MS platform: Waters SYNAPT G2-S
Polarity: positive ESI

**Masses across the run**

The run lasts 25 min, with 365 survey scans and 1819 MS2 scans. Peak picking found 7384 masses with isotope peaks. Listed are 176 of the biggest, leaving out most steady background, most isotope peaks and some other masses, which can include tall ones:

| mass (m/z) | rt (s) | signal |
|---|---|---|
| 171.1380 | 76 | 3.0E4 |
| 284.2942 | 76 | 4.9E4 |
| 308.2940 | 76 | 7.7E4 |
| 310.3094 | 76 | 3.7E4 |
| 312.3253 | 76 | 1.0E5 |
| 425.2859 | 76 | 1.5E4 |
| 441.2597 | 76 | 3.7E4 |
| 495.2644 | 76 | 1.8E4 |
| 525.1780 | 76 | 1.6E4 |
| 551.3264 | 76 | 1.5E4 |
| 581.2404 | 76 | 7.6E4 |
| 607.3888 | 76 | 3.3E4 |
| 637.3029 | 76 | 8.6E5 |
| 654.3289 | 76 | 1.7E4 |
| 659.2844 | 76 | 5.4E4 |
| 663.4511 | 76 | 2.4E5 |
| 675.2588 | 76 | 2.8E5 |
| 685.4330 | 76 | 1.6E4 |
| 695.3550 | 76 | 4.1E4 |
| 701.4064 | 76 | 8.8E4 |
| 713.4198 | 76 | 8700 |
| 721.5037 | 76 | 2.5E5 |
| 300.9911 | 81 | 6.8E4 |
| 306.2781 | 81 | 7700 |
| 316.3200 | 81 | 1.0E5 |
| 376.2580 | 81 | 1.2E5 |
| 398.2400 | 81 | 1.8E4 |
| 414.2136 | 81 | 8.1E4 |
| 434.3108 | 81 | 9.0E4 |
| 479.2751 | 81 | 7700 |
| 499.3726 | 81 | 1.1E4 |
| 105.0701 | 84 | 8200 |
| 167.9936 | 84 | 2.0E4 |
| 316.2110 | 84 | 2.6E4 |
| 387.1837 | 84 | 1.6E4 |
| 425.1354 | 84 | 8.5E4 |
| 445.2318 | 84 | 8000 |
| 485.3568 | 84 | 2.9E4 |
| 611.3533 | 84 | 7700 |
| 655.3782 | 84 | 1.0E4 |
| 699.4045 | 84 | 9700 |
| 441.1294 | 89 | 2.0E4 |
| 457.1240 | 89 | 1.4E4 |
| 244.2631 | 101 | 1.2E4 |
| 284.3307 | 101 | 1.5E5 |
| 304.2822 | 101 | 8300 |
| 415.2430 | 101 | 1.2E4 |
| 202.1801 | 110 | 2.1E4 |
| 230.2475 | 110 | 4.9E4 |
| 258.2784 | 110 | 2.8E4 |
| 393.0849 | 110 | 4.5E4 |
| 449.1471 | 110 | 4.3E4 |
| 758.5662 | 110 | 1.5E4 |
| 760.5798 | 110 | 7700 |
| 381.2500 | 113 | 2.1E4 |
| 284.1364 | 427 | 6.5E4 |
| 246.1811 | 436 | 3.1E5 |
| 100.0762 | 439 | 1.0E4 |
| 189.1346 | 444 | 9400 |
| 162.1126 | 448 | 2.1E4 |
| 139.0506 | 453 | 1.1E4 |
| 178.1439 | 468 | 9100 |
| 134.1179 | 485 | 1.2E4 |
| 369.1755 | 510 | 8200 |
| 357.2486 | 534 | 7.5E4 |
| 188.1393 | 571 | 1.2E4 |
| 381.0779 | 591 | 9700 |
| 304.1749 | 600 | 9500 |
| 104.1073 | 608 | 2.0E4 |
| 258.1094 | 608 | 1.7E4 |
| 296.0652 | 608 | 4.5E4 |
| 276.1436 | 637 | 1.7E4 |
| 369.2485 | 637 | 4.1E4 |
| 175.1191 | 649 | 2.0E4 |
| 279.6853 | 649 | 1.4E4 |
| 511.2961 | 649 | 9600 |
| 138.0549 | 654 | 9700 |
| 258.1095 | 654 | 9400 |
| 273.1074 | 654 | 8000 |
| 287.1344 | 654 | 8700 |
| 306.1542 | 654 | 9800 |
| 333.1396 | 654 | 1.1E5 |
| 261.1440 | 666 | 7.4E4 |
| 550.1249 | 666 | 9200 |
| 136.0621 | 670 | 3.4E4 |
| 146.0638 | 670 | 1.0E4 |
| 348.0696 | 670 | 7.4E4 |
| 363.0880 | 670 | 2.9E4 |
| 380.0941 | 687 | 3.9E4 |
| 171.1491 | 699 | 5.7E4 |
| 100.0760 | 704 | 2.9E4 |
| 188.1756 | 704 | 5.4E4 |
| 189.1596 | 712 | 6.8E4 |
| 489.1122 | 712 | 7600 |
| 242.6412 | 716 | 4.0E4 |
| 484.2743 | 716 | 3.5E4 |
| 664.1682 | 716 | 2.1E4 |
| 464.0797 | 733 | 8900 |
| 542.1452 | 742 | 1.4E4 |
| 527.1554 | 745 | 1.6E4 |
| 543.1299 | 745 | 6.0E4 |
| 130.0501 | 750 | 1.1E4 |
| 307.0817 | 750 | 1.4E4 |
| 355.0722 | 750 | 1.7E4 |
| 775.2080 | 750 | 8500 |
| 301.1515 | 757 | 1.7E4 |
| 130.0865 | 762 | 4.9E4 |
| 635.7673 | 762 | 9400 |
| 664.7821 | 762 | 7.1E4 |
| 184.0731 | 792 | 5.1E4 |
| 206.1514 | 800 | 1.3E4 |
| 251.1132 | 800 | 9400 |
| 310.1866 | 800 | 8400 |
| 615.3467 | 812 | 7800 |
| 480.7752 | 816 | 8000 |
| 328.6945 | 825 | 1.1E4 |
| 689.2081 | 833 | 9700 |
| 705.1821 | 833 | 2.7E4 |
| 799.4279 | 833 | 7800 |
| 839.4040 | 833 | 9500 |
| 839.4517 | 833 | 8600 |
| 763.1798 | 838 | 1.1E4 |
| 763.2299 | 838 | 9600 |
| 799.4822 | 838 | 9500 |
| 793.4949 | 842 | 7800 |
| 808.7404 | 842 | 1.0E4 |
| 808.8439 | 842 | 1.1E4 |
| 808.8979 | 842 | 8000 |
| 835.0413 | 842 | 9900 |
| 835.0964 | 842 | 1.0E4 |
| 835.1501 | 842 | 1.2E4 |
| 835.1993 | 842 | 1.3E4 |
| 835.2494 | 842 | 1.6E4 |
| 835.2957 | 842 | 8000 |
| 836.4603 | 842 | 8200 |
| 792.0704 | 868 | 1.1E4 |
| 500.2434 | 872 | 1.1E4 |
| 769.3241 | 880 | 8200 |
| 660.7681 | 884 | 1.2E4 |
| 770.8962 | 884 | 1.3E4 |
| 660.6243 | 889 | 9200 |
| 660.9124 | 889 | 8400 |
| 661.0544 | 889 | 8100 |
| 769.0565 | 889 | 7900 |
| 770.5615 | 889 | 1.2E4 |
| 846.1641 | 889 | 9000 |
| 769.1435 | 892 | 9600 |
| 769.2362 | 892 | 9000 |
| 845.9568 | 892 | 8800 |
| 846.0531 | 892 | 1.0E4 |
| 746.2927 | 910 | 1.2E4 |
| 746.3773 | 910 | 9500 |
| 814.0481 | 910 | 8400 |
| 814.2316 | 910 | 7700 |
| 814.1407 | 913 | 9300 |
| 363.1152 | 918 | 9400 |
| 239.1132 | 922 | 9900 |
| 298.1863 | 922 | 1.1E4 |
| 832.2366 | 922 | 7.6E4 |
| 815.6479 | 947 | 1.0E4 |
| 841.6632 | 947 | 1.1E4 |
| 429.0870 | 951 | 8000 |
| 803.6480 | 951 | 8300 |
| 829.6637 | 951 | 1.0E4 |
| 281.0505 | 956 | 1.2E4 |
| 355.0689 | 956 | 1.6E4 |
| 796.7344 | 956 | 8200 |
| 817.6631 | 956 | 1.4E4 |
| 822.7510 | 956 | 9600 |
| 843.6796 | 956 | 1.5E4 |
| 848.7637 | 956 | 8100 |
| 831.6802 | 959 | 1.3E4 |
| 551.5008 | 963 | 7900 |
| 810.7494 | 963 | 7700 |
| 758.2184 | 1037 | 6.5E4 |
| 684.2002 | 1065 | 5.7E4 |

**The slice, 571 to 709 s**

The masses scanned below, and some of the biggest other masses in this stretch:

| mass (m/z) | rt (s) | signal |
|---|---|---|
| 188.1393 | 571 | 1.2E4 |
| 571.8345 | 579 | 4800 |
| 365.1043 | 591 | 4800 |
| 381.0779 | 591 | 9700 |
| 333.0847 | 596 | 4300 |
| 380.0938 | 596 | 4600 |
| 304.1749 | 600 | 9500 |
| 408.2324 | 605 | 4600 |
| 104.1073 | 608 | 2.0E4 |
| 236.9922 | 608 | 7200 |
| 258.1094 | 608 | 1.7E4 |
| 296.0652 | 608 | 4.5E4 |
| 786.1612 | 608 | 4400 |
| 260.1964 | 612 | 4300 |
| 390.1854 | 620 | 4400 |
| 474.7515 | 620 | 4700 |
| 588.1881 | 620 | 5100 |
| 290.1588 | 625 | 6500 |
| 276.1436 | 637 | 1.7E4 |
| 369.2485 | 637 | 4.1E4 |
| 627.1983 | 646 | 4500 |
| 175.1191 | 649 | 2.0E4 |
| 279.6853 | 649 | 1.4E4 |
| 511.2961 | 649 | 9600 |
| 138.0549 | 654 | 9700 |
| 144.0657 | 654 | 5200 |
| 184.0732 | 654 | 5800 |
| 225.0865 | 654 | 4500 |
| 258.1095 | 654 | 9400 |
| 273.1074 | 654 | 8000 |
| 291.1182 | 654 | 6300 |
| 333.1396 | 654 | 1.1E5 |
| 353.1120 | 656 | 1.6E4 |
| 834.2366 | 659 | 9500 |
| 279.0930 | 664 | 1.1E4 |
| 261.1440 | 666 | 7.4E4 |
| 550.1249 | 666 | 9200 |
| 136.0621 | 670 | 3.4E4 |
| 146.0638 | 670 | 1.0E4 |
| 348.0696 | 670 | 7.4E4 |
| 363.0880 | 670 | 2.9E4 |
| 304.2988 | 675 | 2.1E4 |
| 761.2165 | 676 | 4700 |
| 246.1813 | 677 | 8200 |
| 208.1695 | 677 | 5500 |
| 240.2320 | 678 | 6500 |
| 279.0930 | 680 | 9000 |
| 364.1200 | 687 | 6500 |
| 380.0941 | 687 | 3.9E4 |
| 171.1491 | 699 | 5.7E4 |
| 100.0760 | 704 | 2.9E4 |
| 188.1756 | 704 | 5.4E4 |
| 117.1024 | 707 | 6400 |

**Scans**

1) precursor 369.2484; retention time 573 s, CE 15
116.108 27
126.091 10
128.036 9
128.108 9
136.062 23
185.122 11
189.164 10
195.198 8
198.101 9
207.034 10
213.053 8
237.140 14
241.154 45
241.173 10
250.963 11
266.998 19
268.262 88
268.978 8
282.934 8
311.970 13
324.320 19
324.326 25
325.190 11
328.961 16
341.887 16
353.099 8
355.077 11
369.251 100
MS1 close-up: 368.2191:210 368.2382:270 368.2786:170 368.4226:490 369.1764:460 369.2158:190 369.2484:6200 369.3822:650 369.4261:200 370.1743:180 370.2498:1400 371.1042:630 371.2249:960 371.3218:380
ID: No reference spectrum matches. No formula scored well. Fragments with one fitting formula: 136.062 C5H6N5+.

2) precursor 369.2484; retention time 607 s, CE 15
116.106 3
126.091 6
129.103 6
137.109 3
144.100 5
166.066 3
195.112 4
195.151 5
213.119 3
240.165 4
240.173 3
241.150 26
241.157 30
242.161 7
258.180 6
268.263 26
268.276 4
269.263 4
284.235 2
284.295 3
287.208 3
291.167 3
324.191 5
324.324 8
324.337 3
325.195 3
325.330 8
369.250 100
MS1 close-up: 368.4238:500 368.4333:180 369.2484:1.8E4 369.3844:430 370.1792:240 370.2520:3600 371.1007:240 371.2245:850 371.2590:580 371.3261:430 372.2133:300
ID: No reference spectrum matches. No formula scored well. Mass differences fit C2H7N to 324.191. Fragments with one fitting formula: 129.103 C6H13N2O+, 126.091 C7H12NO+.

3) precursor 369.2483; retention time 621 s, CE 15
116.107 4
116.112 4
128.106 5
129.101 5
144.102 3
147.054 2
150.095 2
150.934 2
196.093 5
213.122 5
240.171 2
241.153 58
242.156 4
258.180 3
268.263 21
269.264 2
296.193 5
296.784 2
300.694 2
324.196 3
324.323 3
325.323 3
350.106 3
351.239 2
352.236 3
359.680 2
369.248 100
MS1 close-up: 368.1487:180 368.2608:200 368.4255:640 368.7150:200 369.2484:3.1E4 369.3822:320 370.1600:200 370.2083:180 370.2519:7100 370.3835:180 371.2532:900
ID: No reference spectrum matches. No formula scored well. Fragments with one fitting formula: 144.102 C7H14NO2+, 116.107 C6H14NO+.

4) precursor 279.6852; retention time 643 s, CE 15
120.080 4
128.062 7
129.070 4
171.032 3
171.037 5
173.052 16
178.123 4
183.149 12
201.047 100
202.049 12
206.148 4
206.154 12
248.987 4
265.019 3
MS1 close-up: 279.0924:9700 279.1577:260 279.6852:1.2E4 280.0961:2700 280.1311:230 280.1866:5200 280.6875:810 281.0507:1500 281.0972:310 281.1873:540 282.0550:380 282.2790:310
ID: Reads as multiply charged ion. This ion alone may not settle the call. The spectrum may be mixed.

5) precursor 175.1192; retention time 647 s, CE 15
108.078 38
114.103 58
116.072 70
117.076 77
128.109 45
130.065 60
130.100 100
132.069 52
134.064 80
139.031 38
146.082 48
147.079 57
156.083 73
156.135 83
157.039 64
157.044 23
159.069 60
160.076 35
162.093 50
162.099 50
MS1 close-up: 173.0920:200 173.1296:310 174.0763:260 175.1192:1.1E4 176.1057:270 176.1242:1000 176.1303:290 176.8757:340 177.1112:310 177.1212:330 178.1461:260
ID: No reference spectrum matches. No formula scored well. Fragments with one fitting formula: 114.103 C5H12N3+.

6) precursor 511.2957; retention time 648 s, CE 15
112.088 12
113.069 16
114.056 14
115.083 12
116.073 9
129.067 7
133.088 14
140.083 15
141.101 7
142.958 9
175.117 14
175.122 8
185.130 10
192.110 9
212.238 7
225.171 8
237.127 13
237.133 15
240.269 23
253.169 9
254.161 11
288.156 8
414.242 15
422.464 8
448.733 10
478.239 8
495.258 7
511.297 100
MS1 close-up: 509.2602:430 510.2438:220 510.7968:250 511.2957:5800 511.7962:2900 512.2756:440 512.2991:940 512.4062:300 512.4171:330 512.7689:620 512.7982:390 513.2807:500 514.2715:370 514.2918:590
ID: Reads as multiply charged ion. This ion alone may not settle the call.

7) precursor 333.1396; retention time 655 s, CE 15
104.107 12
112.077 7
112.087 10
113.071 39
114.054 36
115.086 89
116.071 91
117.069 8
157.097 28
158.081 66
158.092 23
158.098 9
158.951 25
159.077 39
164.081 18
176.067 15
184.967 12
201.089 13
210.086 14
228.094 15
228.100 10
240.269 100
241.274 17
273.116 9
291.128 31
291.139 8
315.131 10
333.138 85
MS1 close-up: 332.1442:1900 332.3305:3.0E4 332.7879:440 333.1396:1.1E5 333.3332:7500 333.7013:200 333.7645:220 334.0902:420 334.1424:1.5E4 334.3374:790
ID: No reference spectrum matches. No formula scored well. Fragments with one fitting formula: 159.077 C6H11N2O3+, 158.092 C6H12N3O2+, 158.081 C7H12NO3+, 116.071 C5H10NO2+, 115.086 C5H11N2O+, 113.071 C5H9N2O+, 112.087 C5H10N3+, 104.107 C5H14NO+.

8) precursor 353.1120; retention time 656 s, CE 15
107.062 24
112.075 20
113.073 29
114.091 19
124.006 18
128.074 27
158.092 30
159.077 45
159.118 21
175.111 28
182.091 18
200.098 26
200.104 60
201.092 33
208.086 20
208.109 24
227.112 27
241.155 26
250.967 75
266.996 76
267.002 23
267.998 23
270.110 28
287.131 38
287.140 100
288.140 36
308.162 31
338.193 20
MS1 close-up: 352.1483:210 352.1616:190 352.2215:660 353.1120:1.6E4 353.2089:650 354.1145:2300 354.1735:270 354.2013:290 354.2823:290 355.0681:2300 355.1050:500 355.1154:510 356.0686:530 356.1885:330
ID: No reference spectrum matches. No formula scored well. Fragments with one fitting formula: 114.091 C6H12NO+.

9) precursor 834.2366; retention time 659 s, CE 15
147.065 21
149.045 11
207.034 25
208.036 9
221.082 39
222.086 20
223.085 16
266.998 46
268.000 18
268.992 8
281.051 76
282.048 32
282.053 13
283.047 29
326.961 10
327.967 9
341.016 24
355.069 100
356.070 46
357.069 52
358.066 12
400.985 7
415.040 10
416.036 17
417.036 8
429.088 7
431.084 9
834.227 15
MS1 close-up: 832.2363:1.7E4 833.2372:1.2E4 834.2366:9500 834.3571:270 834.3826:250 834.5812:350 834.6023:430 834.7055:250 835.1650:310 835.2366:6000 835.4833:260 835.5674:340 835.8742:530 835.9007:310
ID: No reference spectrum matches. No formula scored well. Fragments with one fitting formula: 149.045 C5H9O5+, 147.065 C6H11O4+.

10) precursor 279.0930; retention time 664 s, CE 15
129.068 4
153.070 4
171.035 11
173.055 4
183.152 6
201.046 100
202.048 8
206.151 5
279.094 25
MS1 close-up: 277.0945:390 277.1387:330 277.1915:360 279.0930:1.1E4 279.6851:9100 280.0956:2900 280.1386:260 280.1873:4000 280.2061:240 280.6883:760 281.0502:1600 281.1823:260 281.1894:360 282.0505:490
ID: Tentative composition C18H16OP+. This spectrum alone may not be enough to confirm it. The spectrum may be mixed.
Possible structures for C18H15OP [M+H]+ (probability): Triphenylphosphine oxide, O=P(c1ccccc1)(c1ccccc1)c1ccccc1: 0.47; something else: 0.53
Peak formulas, by exact mass: 201.046 C12H10OP+; 279.094 precursor

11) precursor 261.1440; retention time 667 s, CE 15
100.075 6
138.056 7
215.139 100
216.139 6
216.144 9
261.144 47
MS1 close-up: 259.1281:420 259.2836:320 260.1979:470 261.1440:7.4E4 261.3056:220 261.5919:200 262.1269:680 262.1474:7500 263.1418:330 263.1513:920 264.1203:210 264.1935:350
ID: Ion C11H21N2O5+, likely [M+H]+ of C11H20N2O5; structure open.
Peak formulas, by exact mass: 100.075 C5H10NO+; 215.139 C10H19N2O3+; 261.144 precursor

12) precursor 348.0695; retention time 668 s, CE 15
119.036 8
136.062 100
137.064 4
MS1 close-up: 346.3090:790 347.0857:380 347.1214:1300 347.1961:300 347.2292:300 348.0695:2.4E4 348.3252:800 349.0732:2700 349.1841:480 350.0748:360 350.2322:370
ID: [M+H]+ of C10H14N5O7P; probably adenosine 5'-monophosphate, Nc1ncnc2c1ncn2C1OC(COP(=O)(O)O)C(O)C1O or a near isomer.
Possible structures for C10H14N5O7P [M+H]+ (probability): adenosine 5'-monophosphate, Nc1ncnc2c1ncn2C1OC(COP(=O)(O)O)C(O)C1O: 0.30; 3'-AMP, Nc1ncnc2c1ncn2C1OC(CO)C(OP(=O)(O)O)C1O: 0.05; 2'-Adenylic acid, Nc1ncnc2c1ncn2C1OC(CO)C(O)C1OP(=O)(O)O: 0.04; something else: 0.61
Peak formulas, by exact mass: 119.036 C5H3N4+; 136.062 C5H6N5+

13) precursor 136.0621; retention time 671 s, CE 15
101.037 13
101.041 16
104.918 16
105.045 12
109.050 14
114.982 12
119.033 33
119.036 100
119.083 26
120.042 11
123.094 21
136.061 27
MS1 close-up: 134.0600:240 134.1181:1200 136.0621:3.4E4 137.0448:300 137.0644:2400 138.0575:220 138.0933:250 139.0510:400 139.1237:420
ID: Elutes with scan 12, whose fragments include this mass, so it may be a piece broken off in the ion source. From this scan alone: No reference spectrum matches. No formula scored well. Mass differences fit NH3 to 119.036. Fragments with one fitting formula: 109.050 C3H9O4+, 105.045 C6H5N2+.

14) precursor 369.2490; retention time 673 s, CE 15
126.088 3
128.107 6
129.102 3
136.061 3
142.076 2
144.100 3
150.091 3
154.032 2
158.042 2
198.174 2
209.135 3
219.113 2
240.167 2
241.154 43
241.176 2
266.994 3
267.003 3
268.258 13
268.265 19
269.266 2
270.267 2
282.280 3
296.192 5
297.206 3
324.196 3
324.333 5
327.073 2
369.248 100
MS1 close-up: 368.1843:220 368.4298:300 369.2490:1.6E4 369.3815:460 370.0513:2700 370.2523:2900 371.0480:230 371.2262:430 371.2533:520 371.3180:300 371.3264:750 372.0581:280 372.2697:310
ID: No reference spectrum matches. No formula scored well. Fragments with one fitting formula: 150.091 C9H12NO+, 129.102 C6H13N2O+, 128.107 C7H14NO+.

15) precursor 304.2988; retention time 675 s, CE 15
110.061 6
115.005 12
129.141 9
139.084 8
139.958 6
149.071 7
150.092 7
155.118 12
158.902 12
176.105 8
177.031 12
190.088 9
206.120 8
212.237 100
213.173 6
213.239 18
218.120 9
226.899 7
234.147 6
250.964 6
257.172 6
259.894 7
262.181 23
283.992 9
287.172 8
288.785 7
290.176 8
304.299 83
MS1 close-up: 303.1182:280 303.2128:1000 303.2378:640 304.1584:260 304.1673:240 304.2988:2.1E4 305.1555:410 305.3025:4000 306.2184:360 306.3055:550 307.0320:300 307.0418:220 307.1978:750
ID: [M]+ of C21H38N; a weak lead is Benzododecinium, CCCCCCCCCCCC[N+](C)(C)Cc1ccccc1 or something close to it.
Peak formulas, by exact mass: 212.237 C14H30N+; 304.299 precursor

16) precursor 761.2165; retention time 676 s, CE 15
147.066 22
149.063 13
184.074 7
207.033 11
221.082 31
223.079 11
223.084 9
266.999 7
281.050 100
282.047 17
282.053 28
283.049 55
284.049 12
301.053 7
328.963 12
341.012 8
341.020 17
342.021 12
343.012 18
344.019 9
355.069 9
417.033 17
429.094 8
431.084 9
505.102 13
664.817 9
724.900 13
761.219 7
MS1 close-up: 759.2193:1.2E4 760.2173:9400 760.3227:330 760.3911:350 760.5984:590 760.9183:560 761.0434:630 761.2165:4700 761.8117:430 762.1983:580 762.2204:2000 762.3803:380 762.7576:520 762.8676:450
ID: Reads as siloxane background ion. A better scan would help confirm this. The spectrum may be mixed.

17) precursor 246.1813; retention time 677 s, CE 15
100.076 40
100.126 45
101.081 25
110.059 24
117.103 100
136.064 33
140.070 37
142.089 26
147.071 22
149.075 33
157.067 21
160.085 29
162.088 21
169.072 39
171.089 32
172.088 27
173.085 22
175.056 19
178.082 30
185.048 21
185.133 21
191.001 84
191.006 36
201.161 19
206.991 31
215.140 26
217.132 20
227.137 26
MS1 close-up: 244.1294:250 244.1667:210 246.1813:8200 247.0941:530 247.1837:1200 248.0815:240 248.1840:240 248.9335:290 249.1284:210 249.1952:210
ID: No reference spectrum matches. No formula scored well. Mass differences fit CH5N to 215.140, CH3NO to 201.161.

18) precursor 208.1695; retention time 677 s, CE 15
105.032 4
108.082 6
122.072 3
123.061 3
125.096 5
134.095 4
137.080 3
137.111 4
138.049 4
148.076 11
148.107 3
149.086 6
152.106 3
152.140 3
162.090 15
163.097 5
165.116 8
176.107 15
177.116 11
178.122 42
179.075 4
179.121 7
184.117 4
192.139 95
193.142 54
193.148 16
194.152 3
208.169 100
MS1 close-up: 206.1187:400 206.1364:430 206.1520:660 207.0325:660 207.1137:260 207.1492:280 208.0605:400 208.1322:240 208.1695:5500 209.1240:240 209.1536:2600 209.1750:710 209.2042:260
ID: Tentative composition C13H22NO+. A better scan would help confirm this.

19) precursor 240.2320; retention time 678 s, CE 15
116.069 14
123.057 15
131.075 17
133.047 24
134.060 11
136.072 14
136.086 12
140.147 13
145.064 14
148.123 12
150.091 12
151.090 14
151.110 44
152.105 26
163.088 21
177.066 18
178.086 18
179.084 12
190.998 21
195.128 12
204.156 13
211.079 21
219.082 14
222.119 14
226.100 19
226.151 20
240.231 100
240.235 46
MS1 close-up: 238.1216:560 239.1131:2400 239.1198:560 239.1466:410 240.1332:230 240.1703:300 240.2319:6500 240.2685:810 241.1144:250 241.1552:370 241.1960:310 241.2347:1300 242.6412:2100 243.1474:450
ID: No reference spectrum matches. No formula scored well.

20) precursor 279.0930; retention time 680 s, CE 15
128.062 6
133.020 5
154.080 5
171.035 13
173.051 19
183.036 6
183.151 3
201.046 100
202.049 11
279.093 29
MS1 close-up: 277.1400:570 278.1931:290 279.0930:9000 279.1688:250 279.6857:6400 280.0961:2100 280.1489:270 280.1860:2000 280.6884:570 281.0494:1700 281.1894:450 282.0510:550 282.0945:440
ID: Tentatively Triphenylphosphine oxide, O=P(c1ccccc1)(c1ccccc1)c1ccccc1 (C18H15OP, [M+H]+). The spectrum may be mixed.
Possible structures for C18H15OP [M+H]+ (probability): Triphenylphosphine oxide, O=P(c1ccccc1)(c1ccccc1)c1ccccc1: 0.69; something else: 0.31
Peak formulas, by exact mass: 201.046 C12H10OP+; 279.093 precursor

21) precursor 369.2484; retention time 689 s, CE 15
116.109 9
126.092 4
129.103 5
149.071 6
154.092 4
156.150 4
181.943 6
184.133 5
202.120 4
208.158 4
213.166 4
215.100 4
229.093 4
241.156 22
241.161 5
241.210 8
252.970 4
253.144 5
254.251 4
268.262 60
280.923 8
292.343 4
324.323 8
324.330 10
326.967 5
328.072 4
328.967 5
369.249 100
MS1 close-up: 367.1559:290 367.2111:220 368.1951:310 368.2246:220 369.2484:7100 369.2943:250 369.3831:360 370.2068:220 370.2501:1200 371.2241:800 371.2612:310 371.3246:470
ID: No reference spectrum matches. No formula scored well. Fragments with one fitting formula: 156.150 C8H18N3+, 129.103 C6H13N2O+, 126.092 C7H12NO+.

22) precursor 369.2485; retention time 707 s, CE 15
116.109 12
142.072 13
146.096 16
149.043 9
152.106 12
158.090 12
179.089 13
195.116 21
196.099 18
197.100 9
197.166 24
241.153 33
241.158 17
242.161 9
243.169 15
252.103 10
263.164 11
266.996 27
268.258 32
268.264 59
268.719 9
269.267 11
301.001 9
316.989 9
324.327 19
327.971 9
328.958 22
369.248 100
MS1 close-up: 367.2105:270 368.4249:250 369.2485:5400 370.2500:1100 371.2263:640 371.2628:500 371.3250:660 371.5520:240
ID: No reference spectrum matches. No formula scored well. Fragments with one fitting formula: 146.096 C10H12N+.

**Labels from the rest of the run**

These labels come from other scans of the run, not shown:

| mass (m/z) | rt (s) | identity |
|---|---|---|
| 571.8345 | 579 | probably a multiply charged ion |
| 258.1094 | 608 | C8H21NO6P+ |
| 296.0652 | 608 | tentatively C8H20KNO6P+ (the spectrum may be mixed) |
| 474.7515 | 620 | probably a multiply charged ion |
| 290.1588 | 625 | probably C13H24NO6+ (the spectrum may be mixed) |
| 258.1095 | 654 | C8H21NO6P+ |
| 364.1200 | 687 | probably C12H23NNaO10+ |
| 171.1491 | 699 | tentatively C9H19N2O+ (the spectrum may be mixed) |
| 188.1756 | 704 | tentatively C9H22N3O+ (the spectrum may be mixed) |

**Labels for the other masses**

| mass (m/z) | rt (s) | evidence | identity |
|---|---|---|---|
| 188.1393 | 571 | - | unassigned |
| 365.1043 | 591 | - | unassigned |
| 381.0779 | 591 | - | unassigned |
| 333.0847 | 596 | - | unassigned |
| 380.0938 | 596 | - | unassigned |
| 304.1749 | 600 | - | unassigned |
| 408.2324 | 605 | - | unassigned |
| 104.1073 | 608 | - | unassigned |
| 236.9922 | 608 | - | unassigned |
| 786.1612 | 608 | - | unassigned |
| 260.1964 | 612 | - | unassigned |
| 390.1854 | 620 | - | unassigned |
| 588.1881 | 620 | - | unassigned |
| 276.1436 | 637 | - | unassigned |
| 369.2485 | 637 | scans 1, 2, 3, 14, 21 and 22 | unassigned |
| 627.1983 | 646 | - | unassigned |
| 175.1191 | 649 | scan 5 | unassigned |
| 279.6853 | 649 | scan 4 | probably a multiply charged ion |
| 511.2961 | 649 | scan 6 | probably a multiply charged ion |
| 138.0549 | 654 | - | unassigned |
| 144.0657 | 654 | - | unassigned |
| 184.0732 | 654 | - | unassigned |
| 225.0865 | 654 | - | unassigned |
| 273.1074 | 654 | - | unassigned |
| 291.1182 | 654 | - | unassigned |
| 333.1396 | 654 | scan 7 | unassigned |
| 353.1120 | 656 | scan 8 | unassigned |
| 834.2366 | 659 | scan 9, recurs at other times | unassigned (perhaps background, or a peak's tail) |
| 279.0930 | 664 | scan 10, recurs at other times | tentatively C18H16OP+ (the spectrum may be mixed) (perhaps background, or a peak's tail) |
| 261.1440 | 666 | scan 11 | probably C11H20N2O5 [M+H]+ |
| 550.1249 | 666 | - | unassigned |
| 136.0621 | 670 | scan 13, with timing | probably an in-source fragment of the molecule that gives 348.0696 (likely adenosine 5'-monophosphate or an isomer) |
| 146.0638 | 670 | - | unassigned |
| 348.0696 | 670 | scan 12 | likely adenosine 5'-monophosphate or an isomer, C10H14N5O7P [M+H]+ |
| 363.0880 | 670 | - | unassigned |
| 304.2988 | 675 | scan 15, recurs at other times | tentatively Benzododecinium or an isomer, C21H38N [M]+, usually a lab contaminant (perhaps background, or a peak's tail) |
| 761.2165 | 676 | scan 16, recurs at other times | probably a siloxane background ion (perhaps background, or a peak's tail) |
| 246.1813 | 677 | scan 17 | unassigned |
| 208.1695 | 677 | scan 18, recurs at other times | tentatively C13H22NO+ (perhaps background, or a peak's tail) |
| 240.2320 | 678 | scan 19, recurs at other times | unassigned (perhaps background, or a peak's tail) |
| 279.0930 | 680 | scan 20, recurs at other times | tentatively Triphenylphosphine oxide, C18H15OP [M+H]+ (the spectrum may be mixed), usually a lab contaminant (perhaps background, or a peak's tail) |
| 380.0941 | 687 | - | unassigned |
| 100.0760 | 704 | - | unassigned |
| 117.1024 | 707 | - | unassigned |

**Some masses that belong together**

- At 670 s, 2 masses probably come from one molecule, likely adenosine 5'-monophosphate or an isomer (C10H14N5O7P): 348.0696 [M+H]+ and 136.0621 fragment.